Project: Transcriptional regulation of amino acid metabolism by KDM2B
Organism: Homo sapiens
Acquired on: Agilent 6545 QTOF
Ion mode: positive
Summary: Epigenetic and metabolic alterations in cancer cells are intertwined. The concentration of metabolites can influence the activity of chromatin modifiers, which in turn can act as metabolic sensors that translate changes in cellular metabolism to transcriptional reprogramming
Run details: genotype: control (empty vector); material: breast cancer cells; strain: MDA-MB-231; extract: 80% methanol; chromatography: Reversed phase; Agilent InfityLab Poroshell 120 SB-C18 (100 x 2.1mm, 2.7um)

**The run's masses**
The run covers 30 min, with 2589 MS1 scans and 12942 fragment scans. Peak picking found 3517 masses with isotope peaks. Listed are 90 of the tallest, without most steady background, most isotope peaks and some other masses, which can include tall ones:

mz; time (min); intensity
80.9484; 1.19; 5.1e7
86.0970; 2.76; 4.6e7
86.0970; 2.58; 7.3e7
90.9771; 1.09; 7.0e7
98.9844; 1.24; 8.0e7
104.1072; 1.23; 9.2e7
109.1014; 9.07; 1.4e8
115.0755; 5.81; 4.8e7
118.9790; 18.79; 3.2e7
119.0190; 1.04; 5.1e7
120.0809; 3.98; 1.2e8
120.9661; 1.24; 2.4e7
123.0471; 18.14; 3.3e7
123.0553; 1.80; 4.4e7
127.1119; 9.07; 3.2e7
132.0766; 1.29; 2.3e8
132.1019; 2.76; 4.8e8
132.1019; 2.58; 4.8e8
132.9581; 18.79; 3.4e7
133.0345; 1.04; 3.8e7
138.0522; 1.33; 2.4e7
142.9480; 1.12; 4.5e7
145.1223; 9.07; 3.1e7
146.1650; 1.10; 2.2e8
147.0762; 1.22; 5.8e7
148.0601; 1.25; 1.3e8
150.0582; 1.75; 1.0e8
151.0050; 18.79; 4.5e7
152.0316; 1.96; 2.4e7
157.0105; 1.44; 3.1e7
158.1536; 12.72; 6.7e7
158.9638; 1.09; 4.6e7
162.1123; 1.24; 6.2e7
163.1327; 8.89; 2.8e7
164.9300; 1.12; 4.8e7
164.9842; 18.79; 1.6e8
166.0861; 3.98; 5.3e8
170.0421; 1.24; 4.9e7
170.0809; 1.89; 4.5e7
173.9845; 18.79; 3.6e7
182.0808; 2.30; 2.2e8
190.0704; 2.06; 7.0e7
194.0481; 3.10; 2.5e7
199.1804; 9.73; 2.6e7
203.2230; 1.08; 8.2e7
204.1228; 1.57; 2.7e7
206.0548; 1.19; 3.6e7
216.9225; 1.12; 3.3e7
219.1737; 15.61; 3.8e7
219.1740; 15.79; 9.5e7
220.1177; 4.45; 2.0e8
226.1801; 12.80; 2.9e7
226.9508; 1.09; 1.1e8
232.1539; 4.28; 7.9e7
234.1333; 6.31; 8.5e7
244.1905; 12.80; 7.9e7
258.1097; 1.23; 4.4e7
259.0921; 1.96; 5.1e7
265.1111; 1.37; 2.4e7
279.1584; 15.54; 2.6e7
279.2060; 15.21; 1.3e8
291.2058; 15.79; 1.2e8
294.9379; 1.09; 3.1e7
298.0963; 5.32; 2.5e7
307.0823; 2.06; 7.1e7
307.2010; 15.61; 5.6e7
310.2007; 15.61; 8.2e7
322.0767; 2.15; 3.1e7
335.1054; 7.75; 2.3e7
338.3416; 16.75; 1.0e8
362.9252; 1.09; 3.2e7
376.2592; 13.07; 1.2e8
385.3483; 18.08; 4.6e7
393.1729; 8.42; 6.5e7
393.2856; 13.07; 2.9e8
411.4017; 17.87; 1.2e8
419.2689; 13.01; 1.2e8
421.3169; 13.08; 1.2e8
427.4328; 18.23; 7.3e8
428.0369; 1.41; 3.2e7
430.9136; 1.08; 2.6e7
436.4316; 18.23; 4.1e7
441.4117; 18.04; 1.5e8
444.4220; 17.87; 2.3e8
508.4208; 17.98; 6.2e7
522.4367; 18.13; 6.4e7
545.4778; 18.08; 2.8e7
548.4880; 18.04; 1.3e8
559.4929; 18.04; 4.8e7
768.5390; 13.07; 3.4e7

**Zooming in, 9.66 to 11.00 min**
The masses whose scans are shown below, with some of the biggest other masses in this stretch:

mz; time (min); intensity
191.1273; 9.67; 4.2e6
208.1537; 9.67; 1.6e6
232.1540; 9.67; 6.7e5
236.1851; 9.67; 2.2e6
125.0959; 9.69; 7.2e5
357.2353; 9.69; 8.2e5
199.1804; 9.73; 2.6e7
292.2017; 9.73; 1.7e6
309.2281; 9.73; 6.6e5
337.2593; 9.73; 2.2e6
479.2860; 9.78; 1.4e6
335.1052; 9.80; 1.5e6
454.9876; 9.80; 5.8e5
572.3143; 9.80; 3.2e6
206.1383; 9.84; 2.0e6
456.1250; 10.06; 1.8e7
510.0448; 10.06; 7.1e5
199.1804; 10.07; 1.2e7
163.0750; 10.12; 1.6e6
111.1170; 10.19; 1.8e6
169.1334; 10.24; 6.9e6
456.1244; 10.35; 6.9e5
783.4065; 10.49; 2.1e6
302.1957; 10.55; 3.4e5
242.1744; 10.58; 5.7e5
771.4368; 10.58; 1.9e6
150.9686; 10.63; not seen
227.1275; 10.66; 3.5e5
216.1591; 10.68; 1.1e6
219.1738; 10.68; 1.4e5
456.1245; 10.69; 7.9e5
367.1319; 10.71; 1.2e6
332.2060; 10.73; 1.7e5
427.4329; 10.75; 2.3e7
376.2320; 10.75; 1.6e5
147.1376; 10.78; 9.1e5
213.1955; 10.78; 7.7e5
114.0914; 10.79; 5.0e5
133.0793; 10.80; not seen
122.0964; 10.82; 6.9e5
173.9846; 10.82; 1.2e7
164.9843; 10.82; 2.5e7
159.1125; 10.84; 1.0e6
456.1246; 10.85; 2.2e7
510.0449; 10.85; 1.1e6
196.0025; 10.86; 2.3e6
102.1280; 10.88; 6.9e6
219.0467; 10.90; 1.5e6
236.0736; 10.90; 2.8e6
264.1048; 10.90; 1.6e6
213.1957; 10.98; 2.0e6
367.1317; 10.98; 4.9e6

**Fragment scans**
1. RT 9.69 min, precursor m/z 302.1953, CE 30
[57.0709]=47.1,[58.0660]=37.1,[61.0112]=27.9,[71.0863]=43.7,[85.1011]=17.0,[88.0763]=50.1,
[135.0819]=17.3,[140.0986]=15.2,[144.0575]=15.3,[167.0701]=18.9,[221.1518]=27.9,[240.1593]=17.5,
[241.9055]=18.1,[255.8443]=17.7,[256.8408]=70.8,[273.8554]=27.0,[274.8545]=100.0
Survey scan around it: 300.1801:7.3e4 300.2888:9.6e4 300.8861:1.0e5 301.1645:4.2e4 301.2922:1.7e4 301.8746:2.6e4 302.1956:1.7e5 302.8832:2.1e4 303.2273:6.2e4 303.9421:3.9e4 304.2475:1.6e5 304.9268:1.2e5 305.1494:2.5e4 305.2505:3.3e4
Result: Ion formula probably C15H28NO5+. This scan alone may not settle the call.

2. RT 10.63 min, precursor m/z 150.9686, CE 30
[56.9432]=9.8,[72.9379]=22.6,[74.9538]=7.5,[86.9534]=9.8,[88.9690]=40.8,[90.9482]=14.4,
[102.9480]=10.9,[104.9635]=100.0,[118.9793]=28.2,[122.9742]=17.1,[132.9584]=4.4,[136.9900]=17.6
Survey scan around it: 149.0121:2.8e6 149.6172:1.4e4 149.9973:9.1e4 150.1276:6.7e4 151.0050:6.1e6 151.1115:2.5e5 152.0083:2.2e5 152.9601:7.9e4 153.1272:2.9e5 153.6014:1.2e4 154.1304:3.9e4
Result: Reads as inorganic or metal-containing ion.

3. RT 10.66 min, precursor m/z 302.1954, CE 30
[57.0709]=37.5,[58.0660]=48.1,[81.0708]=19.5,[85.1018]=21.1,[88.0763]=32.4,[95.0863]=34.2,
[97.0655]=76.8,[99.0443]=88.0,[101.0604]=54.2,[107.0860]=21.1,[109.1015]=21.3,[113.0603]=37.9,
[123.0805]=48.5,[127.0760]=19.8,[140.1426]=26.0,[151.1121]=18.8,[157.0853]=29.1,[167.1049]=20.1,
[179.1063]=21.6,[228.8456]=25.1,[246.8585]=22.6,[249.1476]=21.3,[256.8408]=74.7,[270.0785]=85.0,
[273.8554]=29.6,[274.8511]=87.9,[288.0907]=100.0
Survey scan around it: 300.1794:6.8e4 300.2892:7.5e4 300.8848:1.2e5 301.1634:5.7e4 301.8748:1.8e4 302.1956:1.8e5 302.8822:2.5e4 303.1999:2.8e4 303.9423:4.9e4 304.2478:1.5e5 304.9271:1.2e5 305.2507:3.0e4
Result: Composition C15H28NO5+; not identified further. This scan alone may not settle the call.
Peaks:
  57.0709 C4H9+
  81.0708 C6H9+
  85.1018 C6H13+
  95.0863 C7H11+
  97.0655 C6H9O+
  99.0443 C5H7O2+
  101.0604 C5H9O2+
  107.0860 C8H11+
  109.1015 C8H13+
  113.0603 C6H9O2+
  123.0805 C8H11O+
  127.0760 C7H11O2+
  151.1121 C10H15O+

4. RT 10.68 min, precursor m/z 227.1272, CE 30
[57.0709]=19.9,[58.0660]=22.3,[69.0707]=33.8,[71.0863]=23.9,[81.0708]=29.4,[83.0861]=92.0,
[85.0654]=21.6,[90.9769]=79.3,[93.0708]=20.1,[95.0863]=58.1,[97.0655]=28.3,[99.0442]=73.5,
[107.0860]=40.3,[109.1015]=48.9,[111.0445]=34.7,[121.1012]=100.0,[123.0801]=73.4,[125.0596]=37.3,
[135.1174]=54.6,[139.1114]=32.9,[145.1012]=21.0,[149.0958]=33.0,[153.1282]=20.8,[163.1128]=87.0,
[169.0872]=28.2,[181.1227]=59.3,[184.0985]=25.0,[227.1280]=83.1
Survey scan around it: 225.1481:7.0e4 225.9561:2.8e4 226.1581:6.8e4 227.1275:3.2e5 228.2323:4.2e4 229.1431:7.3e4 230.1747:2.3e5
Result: Composition C12H19O4+; not identified further. May be an in-source fragment.
Peaks:
  57.0709 C4H9+
  69.0707 C5H9+
  71.0863 C5H11+
  81.0708 C6H9+
  83.0861 C6H11+
  85.0654 C5H9O+
  93.0708 C7H9+
  95.0863 C7H11+
  97.0655 C6H9O+
  99.0442 C5H7O2+
  107.0860 C8H11+
  109.1015 C8H13+
  111.0445 C6H7O2+
  121.1012 C9H13+
  123.0801 C8H11O+
  125.0596 C7H9O2+
  135.1174 C10H15+
  139.1114 C9H15O+
  145.1012 C11H13+
  149.0958 C10H13O+
  153.1282 C10H17O+
  163.1128 C11H15O+
  169.0872 C9H13O3+
  181.1227 C11H17O2+
  227.1280 C12H19O4+ precursor

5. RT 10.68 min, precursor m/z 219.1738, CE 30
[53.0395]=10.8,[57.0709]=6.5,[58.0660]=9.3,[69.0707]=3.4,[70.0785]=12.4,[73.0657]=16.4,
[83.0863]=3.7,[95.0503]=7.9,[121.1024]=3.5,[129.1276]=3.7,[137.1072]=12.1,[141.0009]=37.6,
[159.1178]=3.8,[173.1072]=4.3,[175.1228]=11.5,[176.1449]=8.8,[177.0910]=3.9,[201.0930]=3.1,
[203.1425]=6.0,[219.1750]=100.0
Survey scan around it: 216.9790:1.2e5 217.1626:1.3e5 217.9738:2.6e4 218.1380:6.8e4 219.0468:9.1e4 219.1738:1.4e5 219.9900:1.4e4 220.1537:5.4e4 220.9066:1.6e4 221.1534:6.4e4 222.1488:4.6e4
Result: Ion formula probably C15H23O+.

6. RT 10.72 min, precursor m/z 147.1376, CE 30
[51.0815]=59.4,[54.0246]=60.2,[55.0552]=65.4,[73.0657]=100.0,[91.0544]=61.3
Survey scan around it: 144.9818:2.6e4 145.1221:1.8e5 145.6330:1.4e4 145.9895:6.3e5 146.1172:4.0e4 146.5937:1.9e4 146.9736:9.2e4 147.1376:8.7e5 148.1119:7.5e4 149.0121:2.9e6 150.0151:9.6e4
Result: C8H19O2+; most likely C8H18O2 as [M+H]+. No structure assigned.

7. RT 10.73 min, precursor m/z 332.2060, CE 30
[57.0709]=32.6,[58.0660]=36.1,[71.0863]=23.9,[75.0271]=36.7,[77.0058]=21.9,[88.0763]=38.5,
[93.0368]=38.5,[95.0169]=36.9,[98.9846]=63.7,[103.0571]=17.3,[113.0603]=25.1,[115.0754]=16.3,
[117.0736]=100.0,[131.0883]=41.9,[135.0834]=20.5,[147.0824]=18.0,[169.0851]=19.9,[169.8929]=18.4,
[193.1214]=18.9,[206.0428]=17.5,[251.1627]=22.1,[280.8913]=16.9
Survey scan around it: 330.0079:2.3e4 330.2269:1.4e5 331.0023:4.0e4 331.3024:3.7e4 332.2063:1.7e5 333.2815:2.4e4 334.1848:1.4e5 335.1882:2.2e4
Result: Ion formula probably C16H30NO6+. This ion alone may not settle the call. Some main peaks are unassigned, so the spectrum may be mixed.

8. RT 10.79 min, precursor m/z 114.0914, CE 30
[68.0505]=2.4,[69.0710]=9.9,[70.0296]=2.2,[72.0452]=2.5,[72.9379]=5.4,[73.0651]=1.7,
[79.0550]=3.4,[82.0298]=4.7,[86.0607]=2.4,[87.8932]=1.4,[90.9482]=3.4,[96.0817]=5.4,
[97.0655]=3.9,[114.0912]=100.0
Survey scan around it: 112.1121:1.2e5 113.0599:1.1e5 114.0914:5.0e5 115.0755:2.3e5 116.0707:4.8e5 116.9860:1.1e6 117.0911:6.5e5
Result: Likely Caprolactam, OC1=NCCCCC1 (C6H11NO, [M+H]+).
Chance of each structure for C6H11NO [M+H]+:
  Caprolactam, OC1=NCCCCC1: 0.76
  none of these: 0.24
Peaks:
  68.0505 C4H6N+
  69.0710 C5H9+
  70.0296 C3H4NO+
  72.0452 C3H6NO+
  73.0651 C4H9O+
  79.0550 C6H7+
  86.0607 C4H8NO+
  96.0817 C6H10N+
  97.0655 C6H9O+
  114.0912 C6H12NO+ precursor

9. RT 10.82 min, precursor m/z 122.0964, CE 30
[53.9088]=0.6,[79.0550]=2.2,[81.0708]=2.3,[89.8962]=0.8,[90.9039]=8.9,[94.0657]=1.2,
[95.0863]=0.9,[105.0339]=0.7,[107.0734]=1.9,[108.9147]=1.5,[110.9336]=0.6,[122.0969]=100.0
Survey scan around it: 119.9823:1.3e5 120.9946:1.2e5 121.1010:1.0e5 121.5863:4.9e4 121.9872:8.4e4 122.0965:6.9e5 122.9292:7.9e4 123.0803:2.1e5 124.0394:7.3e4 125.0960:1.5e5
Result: Composition C8H12N+; not identified further.

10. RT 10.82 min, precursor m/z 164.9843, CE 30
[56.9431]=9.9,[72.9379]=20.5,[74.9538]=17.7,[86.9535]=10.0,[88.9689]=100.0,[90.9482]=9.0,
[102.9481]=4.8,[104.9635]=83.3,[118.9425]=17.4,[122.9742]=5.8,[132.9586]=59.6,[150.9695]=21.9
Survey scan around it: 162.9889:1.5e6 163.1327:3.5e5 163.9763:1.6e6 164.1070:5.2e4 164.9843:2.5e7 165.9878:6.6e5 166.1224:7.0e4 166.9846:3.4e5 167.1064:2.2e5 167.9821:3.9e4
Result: Reads as inorganic or metal-containing ion.

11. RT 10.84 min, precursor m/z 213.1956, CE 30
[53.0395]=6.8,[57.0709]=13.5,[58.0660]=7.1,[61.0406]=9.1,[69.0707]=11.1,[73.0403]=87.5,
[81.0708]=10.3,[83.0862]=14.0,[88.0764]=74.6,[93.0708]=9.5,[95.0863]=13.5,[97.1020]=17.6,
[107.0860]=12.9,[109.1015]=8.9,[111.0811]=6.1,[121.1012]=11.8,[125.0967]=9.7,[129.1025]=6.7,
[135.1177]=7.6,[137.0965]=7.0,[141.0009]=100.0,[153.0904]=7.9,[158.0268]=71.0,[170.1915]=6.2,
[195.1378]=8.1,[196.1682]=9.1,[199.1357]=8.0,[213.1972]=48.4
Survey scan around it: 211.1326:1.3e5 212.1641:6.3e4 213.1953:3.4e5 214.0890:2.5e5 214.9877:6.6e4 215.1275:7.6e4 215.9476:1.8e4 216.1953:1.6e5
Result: C12H25N2O+; most likely C12H24N2O as [M+H]+. No structure assigned.
Chance of each structure for C12H24N2O [M+H]+:
  CCCCCCCCC=CCNC(N)=O (in silico): 0.11
  5-nonyl-4,5-dihydro-1,3-oxazol-2-amine, CCCCCCCCCC1CN=C(N)O1: 0.03
  none of these: 0.86
Peaks:
  53.0395 C4H5+
  57.0709 C4H9+
  58.0660 C3H8N+
  69.0707 C5H9+
  73.0403 C2H5N2O+
  81.0708 C6H9+
  83.0862 C6H11+
  88.0764 C4H10NO+
  93.0708 C7H9+
  95.0863 C7H11+
  97.1020 C7H13+
  107.0860 C8H11+
  109.1015 C8H13+
  111.0811 C7H11O+
  121.1012 C9H13+
  125.0967 C8H13O+
  129.1025 C6H13N2O+
  135.1177 C10H15+
  170.1915 C11H24N+
  213.1972 C12H25N2O+ precursor

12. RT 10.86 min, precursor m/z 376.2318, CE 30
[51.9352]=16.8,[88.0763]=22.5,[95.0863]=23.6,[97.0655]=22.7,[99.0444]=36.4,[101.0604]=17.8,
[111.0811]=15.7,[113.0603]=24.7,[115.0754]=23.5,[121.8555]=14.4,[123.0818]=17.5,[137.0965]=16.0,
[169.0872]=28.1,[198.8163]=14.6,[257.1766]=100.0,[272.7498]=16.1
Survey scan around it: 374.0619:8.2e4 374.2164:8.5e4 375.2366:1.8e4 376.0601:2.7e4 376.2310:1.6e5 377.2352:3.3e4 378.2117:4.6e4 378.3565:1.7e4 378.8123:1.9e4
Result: Composition C18H34NO7+; not identified further.
Peaks:
  95.0863 C7H11+
  97.0655 C6H9O+
  99.0444 C5H7O2+
  101.0604 C5H9O2+
  111.0811 C7H11O+
  113.0603 C6H9O2+
  115.0754 C6H11O2+
  123.0818 C8H11O+
  137.0965 C9H13O+
  169.0872 C9H13O3+
  257.1766 C14H25O4+

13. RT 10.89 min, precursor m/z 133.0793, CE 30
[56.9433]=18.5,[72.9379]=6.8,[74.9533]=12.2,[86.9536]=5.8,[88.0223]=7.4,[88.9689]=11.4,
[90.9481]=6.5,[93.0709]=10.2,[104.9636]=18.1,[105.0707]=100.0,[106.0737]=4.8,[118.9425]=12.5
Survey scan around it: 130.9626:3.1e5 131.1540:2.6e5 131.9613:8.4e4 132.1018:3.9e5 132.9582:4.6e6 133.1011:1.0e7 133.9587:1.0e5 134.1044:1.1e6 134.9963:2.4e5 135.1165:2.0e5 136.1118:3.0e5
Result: Ion formula probably C5H13N2S+. Some main peaks are unassigned, so the spectrum may be mixed.

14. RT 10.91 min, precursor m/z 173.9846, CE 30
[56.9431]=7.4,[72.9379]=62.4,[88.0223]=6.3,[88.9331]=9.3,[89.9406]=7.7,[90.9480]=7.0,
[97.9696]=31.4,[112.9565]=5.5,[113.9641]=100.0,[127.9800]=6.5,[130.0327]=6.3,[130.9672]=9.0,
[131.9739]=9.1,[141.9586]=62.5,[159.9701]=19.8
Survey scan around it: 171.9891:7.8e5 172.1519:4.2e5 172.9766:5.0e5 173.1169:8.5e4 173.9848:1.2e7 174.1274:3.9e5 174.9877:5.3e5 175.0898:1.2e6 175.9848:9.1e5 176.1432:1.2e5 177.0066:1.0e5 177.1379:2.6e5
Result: Reads as inorganic or metal-containing ion.

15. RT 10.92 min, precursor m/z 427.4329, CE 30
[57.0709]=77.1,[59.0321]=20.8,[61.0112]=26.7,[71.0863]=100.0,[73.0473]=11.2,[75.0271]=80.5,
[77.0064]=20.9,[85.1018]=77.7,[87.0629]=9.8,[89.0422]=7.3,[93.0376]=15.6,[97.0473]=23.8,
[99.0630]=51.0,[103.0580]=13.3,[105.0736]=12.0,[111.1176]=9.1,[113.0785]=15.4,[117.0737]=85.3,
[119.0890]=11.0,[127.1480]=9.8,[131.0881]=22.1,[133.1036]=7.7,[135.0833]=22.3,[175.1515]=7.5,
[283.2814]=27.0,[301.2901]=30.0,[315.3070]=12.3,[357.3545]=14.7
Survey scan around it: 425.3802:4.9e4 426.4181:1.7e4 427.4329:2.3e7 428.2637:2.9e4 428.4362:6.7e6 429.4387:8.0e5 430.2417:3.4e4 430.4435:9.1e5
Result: Low-mass fragments fit 111.1176 C8H15+, 85.1018 C6H13+, 71.0863 C5H11+. Formula candidates: C28H59S+ 0.08.

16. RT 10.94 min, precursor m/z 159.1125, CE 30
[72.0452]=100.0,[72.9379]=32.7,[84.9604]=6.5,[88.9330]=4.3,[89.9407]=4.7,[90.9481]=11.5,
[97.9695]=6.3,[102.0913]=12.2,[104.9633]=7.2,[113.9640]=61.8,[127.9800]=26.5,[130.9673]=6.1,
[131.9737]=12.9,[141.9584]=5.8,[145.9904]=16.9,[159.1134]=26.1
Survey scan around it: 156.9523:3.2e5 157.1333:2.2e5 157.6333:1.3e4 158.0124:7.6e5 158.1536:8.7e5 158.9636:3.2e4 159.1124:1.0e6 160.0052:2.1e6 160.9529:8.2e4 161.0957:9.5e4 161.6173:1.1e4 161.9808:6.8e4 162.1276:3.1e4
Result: C7H15N2O2+; most likely C7H14N2O2 as [M+H]+. No structure assigned.

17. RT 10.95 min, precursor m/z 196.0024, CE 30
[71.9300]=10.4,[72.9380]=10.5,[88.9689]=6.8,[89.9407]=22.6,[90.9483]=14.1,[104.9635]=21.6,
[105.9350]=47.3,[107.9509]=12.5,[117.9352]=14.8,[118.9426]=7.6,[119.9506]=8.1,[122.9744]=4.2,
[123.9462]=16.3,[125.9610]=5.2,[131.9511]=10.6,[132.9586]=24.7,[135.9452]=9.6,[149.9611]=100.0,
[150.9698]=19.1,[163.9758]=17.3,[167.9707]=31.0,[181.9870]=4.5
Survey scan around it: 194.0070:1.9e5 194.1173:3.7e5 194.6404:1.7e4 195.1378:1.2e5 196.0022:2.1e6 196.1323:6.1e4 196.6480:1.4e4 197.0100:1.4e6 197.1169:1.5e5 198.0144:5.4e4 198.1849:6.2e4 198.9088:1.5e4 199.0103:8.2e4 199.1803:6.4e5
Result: Reads as inorganic or metal-containing ion.

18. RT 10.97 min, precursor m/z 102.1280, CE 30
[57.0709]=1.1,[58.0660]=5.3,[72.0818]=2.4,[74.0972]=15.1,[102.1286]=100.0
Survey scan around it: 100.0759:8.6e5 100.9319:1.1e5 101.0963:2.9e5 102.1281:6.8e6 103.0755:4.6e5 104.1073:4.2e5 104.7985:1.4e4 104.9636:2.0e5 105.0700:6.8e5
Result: Likely Triethylamine, CCN(CC)CC (C6H15N, [M+H]+). Class: Organonitrogen compounds.
Chance of each structure for C6H15N [M+H]+:
  Triethylamine, CCN(CC)CC: 0.78
  none of these: 0.22
Peaks:
  57.0709 C4H9+
  58.0660 C3H8N+
  72.0818 C4H10N+
  74.0972 C4H12N+
  102.1286 C6H16N+ precursor

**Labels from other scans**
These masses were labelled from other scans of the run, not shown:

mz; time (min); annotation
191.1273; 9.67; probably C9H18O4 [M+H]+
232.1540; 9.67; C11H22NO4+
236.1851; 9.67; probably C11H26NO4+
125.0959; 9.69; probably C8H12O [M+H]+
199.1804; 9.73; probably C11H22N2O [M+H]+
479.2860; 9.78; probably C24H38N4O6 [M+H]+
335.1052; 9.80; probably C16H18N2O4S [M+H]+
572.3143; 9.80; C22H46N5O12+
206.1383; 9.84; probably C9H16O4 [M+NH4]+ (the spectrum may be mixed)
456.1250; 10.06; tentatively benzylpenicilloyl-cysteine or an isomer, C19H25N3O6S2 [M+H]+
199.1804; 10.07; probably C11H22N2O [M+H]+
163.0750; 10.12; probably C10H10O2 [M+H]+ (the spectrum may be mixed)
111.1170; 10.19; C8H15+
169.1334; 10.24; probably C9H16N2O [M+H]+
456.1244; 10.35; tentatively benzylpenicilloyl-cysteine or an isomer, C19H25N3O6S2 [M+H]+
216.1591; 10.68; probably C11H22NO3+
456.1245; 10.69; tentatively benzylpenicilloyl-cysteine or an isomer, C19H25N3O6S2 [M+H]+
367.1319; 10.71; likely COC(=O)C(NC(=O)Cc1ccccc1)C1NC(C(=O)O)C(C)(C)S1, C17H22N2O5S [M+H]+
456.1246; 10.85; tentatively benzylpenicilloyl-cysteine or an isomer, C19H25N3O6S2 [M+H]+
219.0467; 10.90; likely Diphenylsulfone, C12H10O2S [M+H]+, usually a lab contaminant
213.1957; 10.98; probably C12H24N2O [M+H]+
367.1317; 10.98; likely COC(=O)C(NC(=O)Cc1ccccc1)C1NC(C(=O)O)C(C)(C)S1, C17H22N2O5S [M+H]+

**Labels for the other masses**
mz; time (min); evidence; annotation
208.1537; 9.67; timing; probably [M+NH4]+ of the molecule that gives 191.1273 (C9H18O4)
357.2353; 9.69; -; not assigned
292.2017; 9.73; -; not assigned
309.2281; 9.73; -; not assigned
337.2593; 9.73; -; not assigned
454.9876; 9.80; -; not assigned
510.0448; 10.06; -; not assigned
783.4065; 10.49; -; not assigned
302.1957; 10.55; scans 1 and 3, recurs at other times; tentatively C15H28NO5+ (perhaps background, or a peak's tail)
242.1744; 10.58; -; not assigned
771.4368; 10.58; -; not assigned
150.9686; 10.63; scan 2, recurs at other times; probably an inorganic or metal-containing ion (not in the survey scan, so doubtful) (perhaps background, or a peak's tail)
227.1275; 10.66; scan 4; C12H19O4+
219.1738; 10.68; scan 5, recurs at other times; tentatively C15H23O+ (perhaps background, or a peak's tail)
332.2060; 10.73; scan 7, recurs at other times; tentatively C16H30NO6+ (the spectrum may be mixed) (perhaps background, or a peak's tail)
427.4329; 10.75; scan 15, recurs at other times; not assigned (perhaps background, or a peak's tail)
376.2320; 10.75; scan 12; C18H34NO7+
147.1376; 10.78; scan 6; probably C8H18O2 [M+H]+
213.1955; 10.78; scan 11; probably C12H24N2O [M+H]+
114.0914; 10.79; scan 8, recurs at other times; likely Caprolactam, C6H11NO [M+H]+, usually a lab contaminant (perhaps background, or a peak's tail)
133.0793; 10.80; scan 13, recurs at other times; tentatively C5H13N2S+ (the spectrum may be mixed) (not in the survey scan, so doubtful) (perhaps background, or a peak's tail)
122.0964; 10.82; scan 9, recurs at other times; probably C8H12N+ (perhaps background, or a peak's tail)
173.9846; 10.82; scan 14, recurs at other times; probably an inorganic or metal-containing ion (perhaps background, or a peak's tail)
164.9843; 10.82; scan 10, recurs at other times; probably an inorganic or metal-containing ion (perhaps background, or a peak's tail)
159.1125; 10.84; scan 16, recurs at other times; probably C7H14N2O2 [M+H]+ (perhaps background, or a peak's tail)
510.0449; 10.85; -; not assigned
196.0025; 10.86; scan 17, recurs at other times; probably an inorganic or metal-containing ion (perhaps background, or a peak's tail)
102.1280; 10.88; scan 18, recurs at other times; likely Triethylamine, C6H15N [M+H]+, usually a lab contaminant (perhaps background, or a peak's tail)
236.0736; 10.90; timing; probably [M+NH4]+ of the molecule that gives 219.0467 (likely Diphenylsulfone), usually a lab contaminant
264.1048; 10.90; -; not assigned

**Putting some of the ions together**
- At 9.67 min, 2 masses probably come from one molecule, C9H18O4: 191.1273 [M+H]+ and 208.1537 [M+NH4]+.
- At 10.90 min, 2 masses probably come from one molecule, likely Diphenylsulfone (C12H10O2S), usually a lab contaminant: 219.0467 [M+H]+ and 236.0736 [M+NH4]+.